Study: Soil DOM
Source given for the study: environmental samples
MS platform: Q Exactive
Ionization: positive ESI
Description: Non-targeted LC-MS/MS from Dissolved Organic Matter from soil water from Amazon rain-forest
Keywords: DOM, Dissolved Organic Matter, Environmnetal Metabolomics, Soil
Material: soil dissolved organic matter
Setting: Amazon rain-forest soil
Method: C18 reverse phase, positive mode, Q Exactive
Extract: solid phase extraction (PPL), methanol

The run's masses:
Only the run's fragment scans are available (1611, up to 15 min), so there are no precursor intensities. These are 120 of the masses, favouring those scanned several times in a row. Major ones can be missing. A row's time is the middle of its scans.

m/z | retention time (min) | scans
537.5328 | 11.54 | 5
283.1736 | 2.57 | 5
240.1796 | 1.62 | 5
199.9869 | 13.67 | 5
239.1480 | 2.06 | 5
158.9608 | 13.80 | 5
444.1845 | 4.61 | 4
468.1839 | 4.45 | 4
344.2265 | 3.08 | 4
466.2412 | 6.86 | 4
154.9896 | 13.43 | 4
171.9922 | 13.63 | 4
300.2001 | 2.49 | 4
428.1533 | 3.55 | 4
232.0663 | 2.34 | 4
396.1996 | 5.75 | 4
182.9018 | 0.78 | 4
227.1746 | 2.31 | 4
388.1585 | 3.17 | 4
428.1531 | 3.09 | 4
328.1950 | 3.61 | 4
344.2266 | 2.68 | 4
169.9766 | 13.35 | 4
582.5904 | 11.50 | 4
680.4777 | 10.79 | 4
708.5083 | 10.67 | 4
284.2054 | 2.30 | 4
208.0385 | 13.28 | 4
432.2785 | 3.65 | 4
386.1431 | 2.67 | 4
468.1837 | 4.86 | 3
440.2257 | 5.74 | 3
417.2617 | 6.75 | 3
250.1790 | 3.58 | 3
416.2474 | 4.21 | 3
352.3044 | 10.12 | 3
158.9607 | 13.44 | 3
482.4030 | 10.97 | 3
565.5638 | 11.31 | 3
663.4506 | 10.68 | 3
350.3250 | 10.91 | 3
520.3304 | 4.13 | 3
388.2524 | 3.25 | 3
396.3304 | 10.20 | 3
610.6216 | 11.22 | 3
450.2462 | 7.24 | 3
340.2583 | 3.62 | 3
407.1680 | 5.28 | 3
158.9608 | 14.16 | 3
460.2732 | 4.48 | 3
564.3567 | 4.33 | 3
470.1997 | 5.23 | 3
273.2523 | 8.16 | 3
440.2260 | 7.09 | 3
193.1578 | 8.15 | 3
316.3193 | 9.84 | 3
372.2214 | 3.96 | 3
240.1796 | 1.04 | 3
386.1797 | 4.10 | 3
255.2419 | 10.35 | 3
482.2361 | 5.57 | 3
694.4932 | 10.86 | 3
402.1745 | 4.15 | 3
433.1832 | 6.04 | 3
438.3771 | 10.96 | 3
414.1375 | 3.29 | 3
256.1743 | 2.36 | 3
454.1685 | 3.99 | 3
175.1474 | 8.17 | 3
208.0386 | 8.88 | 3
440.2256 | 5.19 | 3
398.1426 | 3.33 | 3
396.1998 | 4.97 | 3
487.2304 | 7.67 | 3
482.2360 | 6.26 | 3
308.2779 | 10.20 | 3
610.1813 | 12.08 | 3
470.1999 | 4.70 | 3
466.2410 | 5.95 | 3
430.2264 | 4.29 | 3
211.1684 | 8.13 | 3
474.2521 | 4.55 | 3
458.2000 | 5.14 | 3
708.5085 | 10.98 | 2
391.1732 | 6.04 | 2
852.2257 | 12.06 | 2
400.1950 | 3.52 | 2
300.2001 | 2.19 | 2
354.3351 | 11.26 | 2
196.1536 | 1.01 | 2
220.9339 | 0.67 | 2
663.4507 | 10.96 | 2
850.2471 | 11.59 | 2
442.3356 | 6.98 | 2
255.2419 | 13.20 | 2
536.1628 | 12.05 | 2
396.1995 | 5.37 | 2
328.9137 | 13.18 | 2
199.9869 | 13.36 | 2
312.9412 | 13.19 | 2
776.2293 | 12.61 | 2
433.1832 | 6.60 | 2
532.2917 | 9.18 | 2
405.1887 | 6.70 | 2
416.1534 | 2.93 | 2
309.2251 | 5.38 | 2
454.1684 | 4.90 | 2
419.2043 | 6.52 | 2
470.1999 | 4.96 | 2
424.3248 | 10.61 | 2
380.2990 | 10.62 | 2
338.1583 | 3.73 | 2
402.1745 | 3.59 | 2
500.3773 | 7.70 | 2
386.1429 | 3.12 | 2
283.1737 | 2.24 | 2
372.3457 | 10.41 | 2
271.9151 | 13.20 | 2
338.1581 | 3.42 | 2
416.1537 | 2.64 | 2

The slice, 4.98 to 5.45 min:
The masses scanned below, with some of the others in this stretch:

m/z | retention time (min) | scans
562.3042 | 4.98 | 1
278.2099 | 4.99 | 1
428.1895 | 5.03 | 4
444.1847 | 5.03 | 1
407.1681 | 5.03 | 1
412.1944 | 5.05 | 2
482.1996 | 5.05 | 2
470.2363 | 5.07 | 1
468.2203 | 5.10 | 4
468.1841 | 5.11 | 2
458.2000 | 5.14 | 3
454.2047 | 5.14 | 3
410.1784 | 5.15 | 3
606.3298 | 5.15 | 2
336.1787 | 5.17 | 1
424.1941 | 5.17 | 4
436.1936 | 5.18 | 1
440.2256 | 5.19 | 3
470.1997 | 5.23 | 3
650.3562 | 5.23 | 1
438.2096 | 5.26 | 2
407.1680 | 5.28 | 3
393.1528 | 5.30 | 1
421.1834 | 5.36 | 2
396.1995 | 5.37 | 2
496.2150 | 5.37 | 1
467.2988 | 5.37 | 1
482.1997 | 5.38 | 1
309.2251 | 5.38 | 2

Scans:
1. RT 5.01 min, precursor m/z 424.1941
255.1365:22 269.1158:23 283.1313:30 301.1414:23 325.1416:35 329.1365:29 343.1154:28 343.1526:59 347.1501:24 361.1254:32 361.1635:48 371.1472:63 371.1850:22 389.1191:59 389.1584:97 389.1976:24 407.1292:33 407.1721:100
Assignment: Ion C21H30NO8+, likely [M+NH4]+ of C21H26O8; structure open. Confidence 0.94.
Fragment ions: 255.1365 C17H19O2+; 283.1313 C18H19O3+; 301.1414 C18H21O4+; 325.1416 C20H21O4+; 329.1365 C19H21O5+; 343.1154 C19H19O6+; 343.1526 C20H23O5+; 361.1254 C19H21O7+; 361.1635 C20H25O6+ (CH5NO2 lost); 371.1472 C21H23O6+ (2 H2O + NH3 lost); 389.1584 C21H25O7+ (H2O + NH3 lost)

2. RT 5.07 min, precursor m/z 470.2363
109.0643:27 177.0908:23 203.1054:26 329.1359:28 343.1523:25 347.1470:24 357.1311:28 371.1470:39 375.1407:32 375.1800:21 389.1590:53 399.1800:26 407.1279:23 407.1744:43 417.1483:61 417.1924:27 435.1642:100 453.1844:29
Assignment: Ion formula probably C23H36NO9+. Confidence 0.60.
Fragment ions: 109.0643 C7H9O+; 177.0908 C11H13O2+; 203.1054 C13H15O2+; 343.1523 C20H23O5+; 357.1311 C20H21O6+; 371.1470 C21H23O6+; 375.1800 C21H27O6+; 389.1590 C21H25O7+; 399.1800 C23H27O6+

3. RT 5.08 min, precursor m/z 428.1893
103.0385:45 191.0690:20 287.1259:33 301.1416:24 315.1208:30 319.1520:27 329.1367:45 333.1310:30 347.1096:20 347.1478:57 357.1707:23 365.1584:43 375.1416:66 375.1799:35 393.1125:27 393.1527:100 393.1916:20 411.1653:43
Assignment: Ion C20H30NO9+, likely [M+NH4]+ of C20H26O9; structure open. Confidence 0.96.
Fragment ions: 103.0385 C4H7O3+; 191.0690 C11H11O3+; 287.1259 C17H19O4+; 301.1416 C18H21O4+; 315.1208 C18H19O5+; 319.1520 C18H23O5+; 329.1367 C19H21O5+; 333.1310 C18H21O6+; 347.1478 C19H23O6+; 365.1584 C19H25O7+ (CH5NO2 lost); 375.1416 C20H23O7+ (2 H2O + NH3 lost); 393.1527 C20H25O8+ (H2O + NH3 lost)

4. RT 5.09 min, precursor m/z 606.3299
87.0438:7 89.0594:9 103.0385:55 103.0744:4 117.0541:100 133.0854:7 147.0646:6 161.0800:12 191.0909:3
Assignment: Likely COC(=O)COCCOCCOCCOCCOCCOCCOCCOCCOCCOCCOCC(=O)O (C25H48O15, [M+NH4]+). Confidence 0.71.
Structure candidates for C25H48O15 [M+NH4]+, most likely first: COC(=O)COCCOCCOCCOCCOCCOCCOCCOCCOCCOCCOCC(=O)O, p=0.71; not listed, p=0.29
Fragment ions: 87.0438 C4H7O2+; 89.0594 C4H9O2+; 103.0385 C4H7O3+; 103.0744 C5H11O2+; 117.0541 C5H9O3+ (*CCOCC(=O)OC); 133.0854 C6H13O3+; 147.0646 C6H11O4+; 161.0800 C7H13O4+ (*CCOCCOCC(=O)OC)

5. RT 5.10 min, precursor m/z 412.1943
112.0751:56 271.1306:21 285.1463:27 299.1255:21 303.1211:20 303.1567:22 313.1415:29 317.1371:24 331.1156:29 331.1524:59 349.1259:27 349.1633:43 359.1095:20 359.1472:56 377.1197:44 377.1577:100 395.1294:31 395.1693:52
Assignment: Ion formula C20H30NO8+; adduct and structure open. Confidence 1.00.
Fragment ions: 285.1463 C18H21O3+; 299.1255 C18H19O4+; 303.1211 C17H19O5+; 303.1567 C18H23O4+; 313.1415 C19H21O4+; 317.1371 C18H21O5+; 331.1156 C18H19O6+; 331.1524 C19H23O5+; 349.1259 C18H21O7+; 349.1633 C19H25O6+ (CH5NO2 lost); 359.1472 C20H23O6+ (2 H2O + NH3 lost); 377.1577 C20H25O7+ (H2O + NH3 lost); 395.1693 C20H27O8+ (NH3 lost)

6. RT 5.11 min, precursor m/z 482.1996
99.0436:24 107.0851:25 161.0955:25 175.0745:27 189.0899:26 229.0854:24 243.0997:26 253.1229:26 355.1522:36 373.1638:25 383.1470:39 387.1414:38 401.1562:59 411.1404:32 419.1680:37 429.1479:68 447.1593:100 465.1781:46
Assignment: Ion formula C23H32NO10+; adduct and structure open. Confidence 0.99.
Fragment ions: 99.0436 C5H7O2+; 107.0851 C8H11+; 161.0955 C11H13O+; 175.0745 C11H11O2+; 189.0899 C12H13O2+; 229.0854 C14H13O3+; 243.0997 C15H15O3+; 355.1522 C21H23O5+; 373.1638 C21H25O6+; 383.1470 C22H23O6+; 387.1414 C21H23O7+; 419.1680 C22H27O8+ (CH5NO2 lost)

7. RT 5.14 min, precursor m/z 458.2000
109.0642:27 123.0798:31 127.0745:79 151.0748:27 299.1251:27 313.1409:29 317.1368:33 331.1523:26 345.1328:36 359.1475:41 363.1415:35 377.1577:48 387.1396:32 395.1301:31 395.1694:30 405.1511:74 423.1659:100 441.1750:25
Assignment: Ion C21H32NO10+, likely [M+NH4]+ of C21H28O10; structure open. Confidence 0.98.
Fragment ions: 109.0642 C7H9O+; 123.0798 C8H11O+; 127.0745 C7H11O2+; 151.0748 C9H11O2+; 313.1409 C19H21O4+; 317.1368 C18H21O5+; 331.1523 C19H23O5+; 345.1328 C19H21O6+; 359.1475 C20H23O6+; 363.1415 C19H23O7+; 377.1577 C20H25O7+; 395.1694 C20H27O8+ (CH5NO2 lost); 441.1750 C21H29O10+ (NH3 lost)

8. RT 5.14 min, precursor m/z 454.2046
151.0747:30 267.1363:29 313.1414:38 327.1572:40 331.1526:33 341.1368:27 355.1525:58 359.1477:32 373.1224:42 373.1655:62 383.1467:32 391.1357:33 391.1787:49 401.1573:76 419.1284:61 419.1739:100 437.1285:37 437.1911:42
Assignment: Ion C22H32NO9+, likely [M+NH4]+ of C22H28O9; structure open. Confidence 0.93. Likely class: Prenol lipids.
Fragment ions: 151.0747 C9H11O2+; 313.1414 C19H21O4+; 327.1572 C20H23O4+; 331.1526 C19H23O5+; 341.1368 C20H21O5+; 355.1525 C21H23O5+; 359.1477 C20H23O6+; 383.1467 C22H23O6+; 391.1357 C20H23O8+; 401.1573 C22H25O7+ (2 H2O + NH3 lost)

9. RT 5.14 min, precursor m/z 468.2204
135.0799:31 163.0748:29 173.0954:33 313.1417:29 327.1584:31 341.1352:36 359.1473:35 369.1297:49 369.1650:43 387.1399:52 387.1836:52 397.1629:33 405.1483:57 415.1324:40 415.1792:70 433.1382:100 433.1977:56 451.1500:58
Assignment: Ion formula probably C23H34NO9+. This scan alone may not settle the call.

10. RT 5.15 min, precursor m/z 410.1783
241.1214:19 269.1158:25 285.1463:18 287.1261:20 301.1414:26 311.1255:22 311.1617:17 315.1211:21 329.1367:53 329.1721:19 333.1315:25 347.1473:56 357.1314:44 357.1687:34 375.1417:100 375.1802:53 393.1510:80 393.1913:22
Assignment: Ion C20H28NO8+, likely [M+NH4]+ of C20H24O8; structure open. Confidence 0.92.
Fragment ions: 241.1214 C16H17O2+; 269.1158 C17H17O3+; 285.1463 C18H21O3+; 287.1261 C17H19O4+; 301.1414 C18H21O4+; 311.1255 C19H19O4+; 315.1211 C18H19O5+; 329.1367 C19H21O5+; 333.1315 C18H21O6+ (C2H7NO2 lost); 347.1473 C19H23O6+ (CH5NO2 lost); 357.1314 C20H21O6+ (2 H2O + NH3 lost); 375.1417 C20H23O7+ (H2O + NH3 lost)

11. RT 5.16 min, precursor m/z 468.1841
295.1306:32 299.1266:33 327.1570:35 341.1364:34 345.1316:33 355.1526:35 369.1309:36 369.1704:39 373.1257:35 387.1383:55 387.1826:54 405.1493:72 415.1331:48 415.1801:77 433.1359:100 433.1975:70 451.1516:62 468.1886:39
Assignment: Likely metal adduct ion. Confidence 0.55.

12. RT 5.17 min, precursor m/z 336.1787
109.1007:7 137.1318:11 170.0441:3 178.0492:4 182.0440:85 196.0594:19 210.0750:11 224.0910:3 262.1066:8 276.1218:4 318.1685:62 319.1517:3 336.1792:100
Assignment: Ion C18H26NO5+, likely [M+H]+ of C18H25NO5; structure open. Confidence 0.82.
Fragment ions: 109.1007 C8H13+; 137.1318 C10H17+; 178.0492 C9H8NO3+; 182.0440 C8H8NO4+; 196.0594 C9H10NO4+; 210.0750 C10H12NO4+; 262.1066 C14H16NO4+ (C4H10O lost); 276.1218 C15H18NO4+ (C3H8O lost); 318.1685 C18H24NO4+ (H2O lost); 336.1792 C18H26NO5+ (precursor)

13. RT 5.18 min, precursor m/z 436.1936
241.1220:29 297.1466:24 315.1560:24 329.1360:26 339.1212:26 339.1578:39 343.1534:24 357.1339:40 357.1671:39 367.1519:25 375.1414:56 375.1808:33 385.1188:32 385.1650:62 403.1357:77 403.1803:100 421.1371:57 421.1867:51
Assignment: Ion formula probably C22H30NO8+. Another ion of the same compound would help confirm this. Confidence 0.58.
Fragment ions: 241.1220 C16H17O2+; 297.1466 C19H21O3+; 329.1360 C19H21O5+; 339.1212 C20H19O5+; 339.1578 C21H23O4+; 343.1534 C20H23O5+ (C2H7NO3 lost); 357.1671 C21H25O5+ (CH5NO3 lost); 375.1414 C20H23O7+ (C2H7NO lost)

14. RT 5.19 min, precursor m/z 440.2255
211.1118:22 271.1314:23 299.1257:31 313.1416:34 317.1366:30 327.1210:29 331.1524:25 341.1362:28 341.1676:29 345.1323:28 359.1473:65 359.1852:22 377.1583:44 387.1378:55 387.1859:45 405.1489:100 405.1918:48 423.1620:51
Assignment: Ion formula C22H34NO8+; adduct and structure open. Confidence 0.94.
Fragment ions: 211.1118 C15H15O+; 313.1416 C19H21O4+; 327.1210 C19H19O5+; 331.1524 C19H23O5+; 341.1362 C20H21O5+; 345.1323 C19H21O6+; 359.1473 C20H23O6+; 359.1852 C21H27O5+; 377.1583 C20H25O7+; 387.1859 C18H29NO8+•

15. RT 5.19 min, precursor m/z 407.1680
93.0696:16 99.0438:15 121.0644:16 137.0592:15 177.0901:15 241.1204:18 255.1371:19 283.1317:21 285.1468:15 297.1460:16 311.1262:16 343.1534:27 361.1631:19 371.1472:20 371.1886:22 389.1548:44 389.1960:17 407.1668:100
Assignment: Ion C21H27O8+, likely [M+H]+ of C21H26O8; structure open. Confidence 0.89. Likely class: Prenol lipids.
Fragment ions: 93.0696 C7H9+; 99.0438 C5H7O2+; 121.0644 C8H9O+; 137.0592 C8H9O2+; 177.0901 C11H13O2+; 241.1204 C16H17O2+; 255.1371 C17H19O2+; 283.1317 C18H19O3+; 285.1468 C18H21O3+; 311.1262 C19H19O4+; 343.1534 C20H23O5+ (CH2O2 + H2O lost); 361.1631 C20H25O6+ (CH2O2 lost); 371.1472 C21H23O6+ (2 H2O lost); 407.1668 C21H27O8+ (precursor)

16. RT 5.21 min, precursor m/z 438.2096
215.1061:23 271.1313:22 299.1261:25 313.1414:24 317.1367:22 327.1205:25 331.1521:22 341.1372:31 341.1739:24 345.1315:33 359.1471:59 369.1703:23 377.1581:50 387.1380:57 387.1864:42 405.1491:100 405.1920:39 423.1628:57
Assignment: Ion formula probably C22H32NO8+. This scan alone may not settle the call. Confidence 0.82.
Fragment ions: 215.1061 C14H15O2+; 271.1313 C17H19O3+; 313.1414 C19H21O4+; 317.1367 C18H21O5+; 327.1205 C19H19O5+; 331.1521 C19H23O5+; 341.1372 C20H21O5+; 341.1739 C21H25O4+; 345.1315 C19H21O6+; 359.1471 C20H23O6+; 377.1581 C20H25O7+ (C2H7NO lost); 387.1864 C18H29NO8+•

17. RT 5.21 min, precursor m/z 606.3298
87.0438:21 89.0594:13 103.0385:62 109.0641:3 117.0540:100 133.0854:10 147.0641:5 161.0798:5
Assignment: Likely COC(=O)COCCOCCOCCOCCOCCOCCOCCOCCOCCOCCOCC(=O)O (C25H48O15, [M+NH4]+). Confidence 0.71. Likely class: Carboxylic acids and derivatives.
Structure candidates for C25H48O15 [M+NH4]+, most likely first: COC(=O)COCCOCCOCCOCCOCCOCCOCCOCCOCCOCCOCC(=O)O, p=0.71; not listed, p=0.29
Fragment ions: 87.0438 C4H7O2+; 89.0594 C4H9O2+; 103.0385 C4H7O3+; 117.0540 C5H9O3+ (*CCOCC(=O)OC); 133.0854 C6H13O3+; 147.0641 C6H11O4+; 161.0798 C7H13O4+ (*CCOCCOCC(=O)OC)

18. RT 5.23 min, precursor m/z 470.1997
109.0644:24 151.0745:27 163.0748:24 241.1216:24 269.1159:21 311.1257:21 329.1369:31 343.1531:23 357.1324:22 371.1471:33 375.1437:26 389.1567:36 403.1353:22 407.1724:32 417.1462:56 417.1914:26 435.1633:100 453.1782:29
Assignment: Ion C22H32NO10+, likely [M+NH4]+ of C22H28O10; structure open. Confidence 0.91.
Fragment ions: 109.0644 C7H9O+; 151.0745 C9H11O2+; 163.0748 C10H11O2+; 241.1216 C16H17O2+; 311.1257 C19H19O4+; 329.1369 C19H21O5+; 343.1531 C20H23O5+; 357.1324 C20H21O6+; 371.1471 C21H23O6+; 389.1567 C21H25O7+; 435.1633 C22H27O9+ (H2O + NH3 lost)

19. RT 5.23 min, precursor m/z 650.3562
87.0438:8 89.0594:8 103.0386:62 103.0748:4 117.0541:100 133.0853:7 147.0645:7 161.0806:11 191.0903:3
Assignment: Likely COC(=O)COCCOCCOCCOCCOCCOCCOCCOCCOCCOCCOCCOCC(=O)O (C27H52O16, [M+NH4]+). Confidence 0.71. Likely class: Carboxylic acids and derivatives.
Structure candidates for C27H52O16 [M+NH4]+, most likely first: COC(=O)COCCOCCOCCOCCOCCOCCOCCOCCOCCOCCOCCOCC(=O)O, p=0.71; not listed, p=0.29
Fragment ions: 87.0438 C4H7O2+; 89.0594 C4H9O2+; 103.0386 C4H7O3+; 117.0541 C5H9O3+ (*CCOCC(=O)OC); 133.0853 C6H13O3+; 147.0645 C6H11O4+; 161.0806 C7H13O4+ (*CCOCCOCC(=O)OC)

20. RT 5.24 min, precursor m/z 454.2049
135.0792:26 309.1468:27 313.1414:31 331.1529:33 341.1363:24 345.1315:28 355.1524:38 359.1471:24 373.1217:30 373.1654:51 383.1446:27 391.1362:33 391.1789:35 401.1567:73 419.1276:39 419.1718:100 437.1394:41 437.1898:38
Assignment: Ion C22H32NO9+, likely [M+NH4]+ of C22H28O9; structure open. Confidence 0.92. Likely class: Prenol lipids.
Fragment ions: 135.0792 C9H11O+; 309.1468 C20H21O3+; 313.1414 C19H21O4+; 331.1529 C19H23O5+; 341.1363 C20H21O5+; 345.1315 C19H21O6+; 355.1524 C21H23O5+; 359.1471 C20H23O6+; 391.1362 C20H23O8+; 401.1567 C22H25O7+ (2 H2O + NH3 lost)

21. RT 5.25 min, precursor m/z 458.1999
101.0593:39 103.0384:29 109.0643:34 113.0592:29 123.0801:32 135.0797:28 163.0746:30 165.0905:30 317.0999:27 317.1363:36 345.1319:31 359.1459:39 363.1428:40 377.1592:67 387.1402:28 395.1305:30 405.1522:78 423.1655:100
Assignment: Ion formula probably C21H32NO10+. Confidence 0.80.
Fragment ions: 101.0593 C5H9O2+; 103.0384 C4H7O3+; 109.0643 C7H9O+; 113.0592 C6H9O2+; 123.0801 C8H11O+; 135.0797 C9H11O+; 163.0746 C10H11O2+; 165.0905 C10H13O2+; 317.1363 C18H21O5+; 345.1319 C19H21O6+; 363.1428 C19H23O7+; 377.1592 C20H25O7+; 395.1305 C19H23O9+; 405.1522 C21H25O8+ (2 H2O + NH3 lost)

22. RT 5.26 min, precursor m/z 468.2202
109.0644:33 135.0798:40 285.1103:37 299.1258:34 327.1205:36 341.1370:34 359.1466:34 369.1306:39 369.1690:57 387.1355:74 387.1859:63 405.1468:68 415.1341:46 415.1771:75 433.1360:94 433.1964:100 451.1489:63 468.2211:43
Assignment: Ion formula C23H34NO9+; adduct and structure open. Confidence 0.91.
Fragment ions: 109.0644 C7H9O+; 135.0798 C9H11O+; 341.1370 C20H21O5+; 359.1466 C20H23O6+; 369.1306 C21H21O6+; 369.1690 C22H25O5+; 387.1859 C18H29NO8+•; 468.2211 C23H34NO9+ (precursor)

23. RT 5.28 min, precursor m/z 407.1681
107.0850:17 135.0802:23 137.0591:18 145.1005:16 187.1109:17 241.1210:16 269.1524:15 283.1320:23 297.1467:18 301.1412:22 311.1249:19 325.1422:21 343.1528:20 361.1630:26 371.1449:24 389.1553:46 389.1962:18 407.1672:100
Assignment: Ion C21H27O8+, likely [M+H]+ of C21H26O8; structure open. Confidence 0.93. Likely class: Prenol lipids.
Fragment ions: 107.0850 C8H11+; 135.0802 C9H11O+; 137.0591 C8H9O2+; 145.1005 C11H13+; 187.1109 C13H15O+; 241.1210 C16H17O2+; 269.1524 C18H21O2+; 283.1320 C18H19O3+; 297.1467 C19H21O3+; 301.1412 C18H21O4+; 325.1422 C20H21O4+; 343.1528 C20H23O5+ (CH2O2 + H2O lost); 361.1630 C20H25O6+ (CH2O2 lost); 407.1672 C21H27O8+ (precursor)

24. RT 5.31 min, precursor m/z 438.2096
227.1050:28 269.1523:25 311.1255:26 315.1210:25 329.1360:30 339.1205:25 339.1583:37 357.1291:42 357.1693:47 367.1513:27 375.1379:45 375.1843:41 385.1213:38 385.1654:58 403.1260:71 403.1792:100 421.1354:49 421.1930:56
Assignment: Ion formula C22H32NO8+; adduct and structure open. This scan alone may not settle the call.

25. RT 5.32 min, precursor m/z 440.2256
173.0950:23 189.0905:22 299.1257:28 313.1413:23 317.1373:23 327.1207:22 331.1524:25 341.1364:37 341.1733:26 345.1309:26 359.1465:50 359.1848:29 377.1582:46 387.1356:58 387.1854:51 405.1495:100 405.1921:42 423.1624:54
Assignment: Ion C22H34NO8+, likely [M+NH4]+ of C22H30O8; structure open. Confidence 0.88.
Fragment ions: 173.0950 C12H13O+; 189.0905 C12H13O2+; 313.1413 C19H21O4+; 327.1207 C19H19O5+; 331.1524 C19H23O5+; 341.1364 C20H21O5+; 341.1733 C21H25O4+; 345.1309 C19H21O6+; 359.1465 C20H23O6+; 359.1848 C21H27O5+; 377.1582 C20H25O7+

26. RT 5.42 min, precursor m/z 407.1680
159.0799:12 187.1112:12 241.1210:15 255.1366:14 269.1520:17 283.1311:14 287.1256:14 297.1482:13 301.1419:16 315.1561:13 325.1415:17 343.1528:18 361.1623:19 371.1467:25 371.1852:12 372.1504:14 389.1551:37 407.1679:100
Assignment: Ion C21H27O8+, likely [M+H]+ of C21H26O8; structure open. Confidence 0.86.
Fragment ions: 159.0799 C11H11O+; 187.1112 C13H15O+; 241.1210 C16H17O2+; 255.1366 C17H19O2+; 269.1520 C18H21O2+; 283.1311 C18H19O3+; 287.1256 C17H19O4+; 297.1482 C19H21O3+; 301.1419 C18H21O4+; 325.1415 C20H21O4+; 343.1528 C20H23O5+ (CH2O2 + H2O lost); 361.1623 C20H25O6+ (CH2O2 lost); 371.1467 C21H23O6+ (2 H2O lost); 407.1679 C21H27O8+ (precursor)

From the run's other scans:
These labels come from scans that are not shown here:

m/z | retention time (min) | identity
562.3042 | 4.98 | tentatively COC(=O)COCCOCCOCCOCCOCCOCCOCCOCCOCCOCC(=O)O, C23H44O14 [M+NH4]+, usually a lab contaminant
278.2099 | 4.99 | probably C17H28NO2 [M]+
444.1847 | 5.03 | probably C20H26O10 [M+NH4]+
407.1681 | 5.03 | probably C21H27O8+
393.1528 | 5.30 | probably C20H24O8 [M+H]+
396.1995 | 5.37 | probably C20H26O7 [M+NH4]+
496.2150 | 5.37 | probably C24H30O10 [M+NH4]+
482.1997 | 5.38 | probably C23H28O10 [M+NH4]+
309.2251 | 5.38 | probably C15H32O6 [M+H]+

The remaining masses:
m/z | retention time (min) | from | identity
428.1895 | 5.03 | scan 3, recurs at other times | probably C20H26O9 [M+NH4]+ (perhaps background, or a peak's tail)
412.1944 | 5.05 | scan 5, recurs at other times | C20H30NO8+ (perhaps background, or a peak's tail)
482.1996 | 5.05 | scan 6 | C23H32NO10+
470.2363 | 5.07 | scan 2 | tentatively C23H36NO9+
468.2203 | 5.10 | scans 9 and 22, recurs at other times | tentatively C23H34NO9+ (perhaps background, or a peak's tail)
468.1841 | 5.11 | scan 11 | probably a metal adduct ion
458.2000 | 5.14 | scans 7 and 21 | probably C21H28O10 [M+NH4]+
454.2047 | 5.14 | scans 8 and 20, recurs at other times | probably C22H28O9 [M+NH4]+ (perhaps background, or a peak's tail)
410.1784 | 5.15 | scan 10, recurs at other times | probably C20H24O8 [M+NH4]+ (perhaps background, or a peak's tail)
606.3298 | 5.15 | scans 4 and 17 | likely COC(=O)COCCOCCOCCOCCOCCOCCOCCOCCOCCOCCOCC(=O)O, C25H48O15 [M+NH4]+, usually a lab contaminant
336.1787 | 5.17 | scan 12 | probably C18H25NO5 [M+H]+
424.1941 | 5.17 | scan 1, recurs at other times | probably C21H26O8 [M+NH4]+ (perhaps background, or a peak's tail)
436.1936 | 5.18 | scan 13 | tentatively C22H30NO8+
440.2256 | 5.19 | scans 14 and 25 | probably C22H30O8 [M+NH4]+
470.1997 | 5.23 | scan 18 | probably C22H28O10 [M+NH4]+
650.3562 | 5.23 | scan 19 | likely COC(=O)COCCOCCOCCOCCOCCOCCOCCOCCOCCOCCOCCOCC(=O)O, C27H52O16 [M+NH4]+, usually a lab contaminant
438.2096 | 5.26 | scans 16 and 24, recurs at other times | tentatively C22H32NO8+ (perhaps background, or a peak's tail)
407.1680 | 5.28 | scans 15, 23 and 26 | probably C21H26O8 [M+H]+
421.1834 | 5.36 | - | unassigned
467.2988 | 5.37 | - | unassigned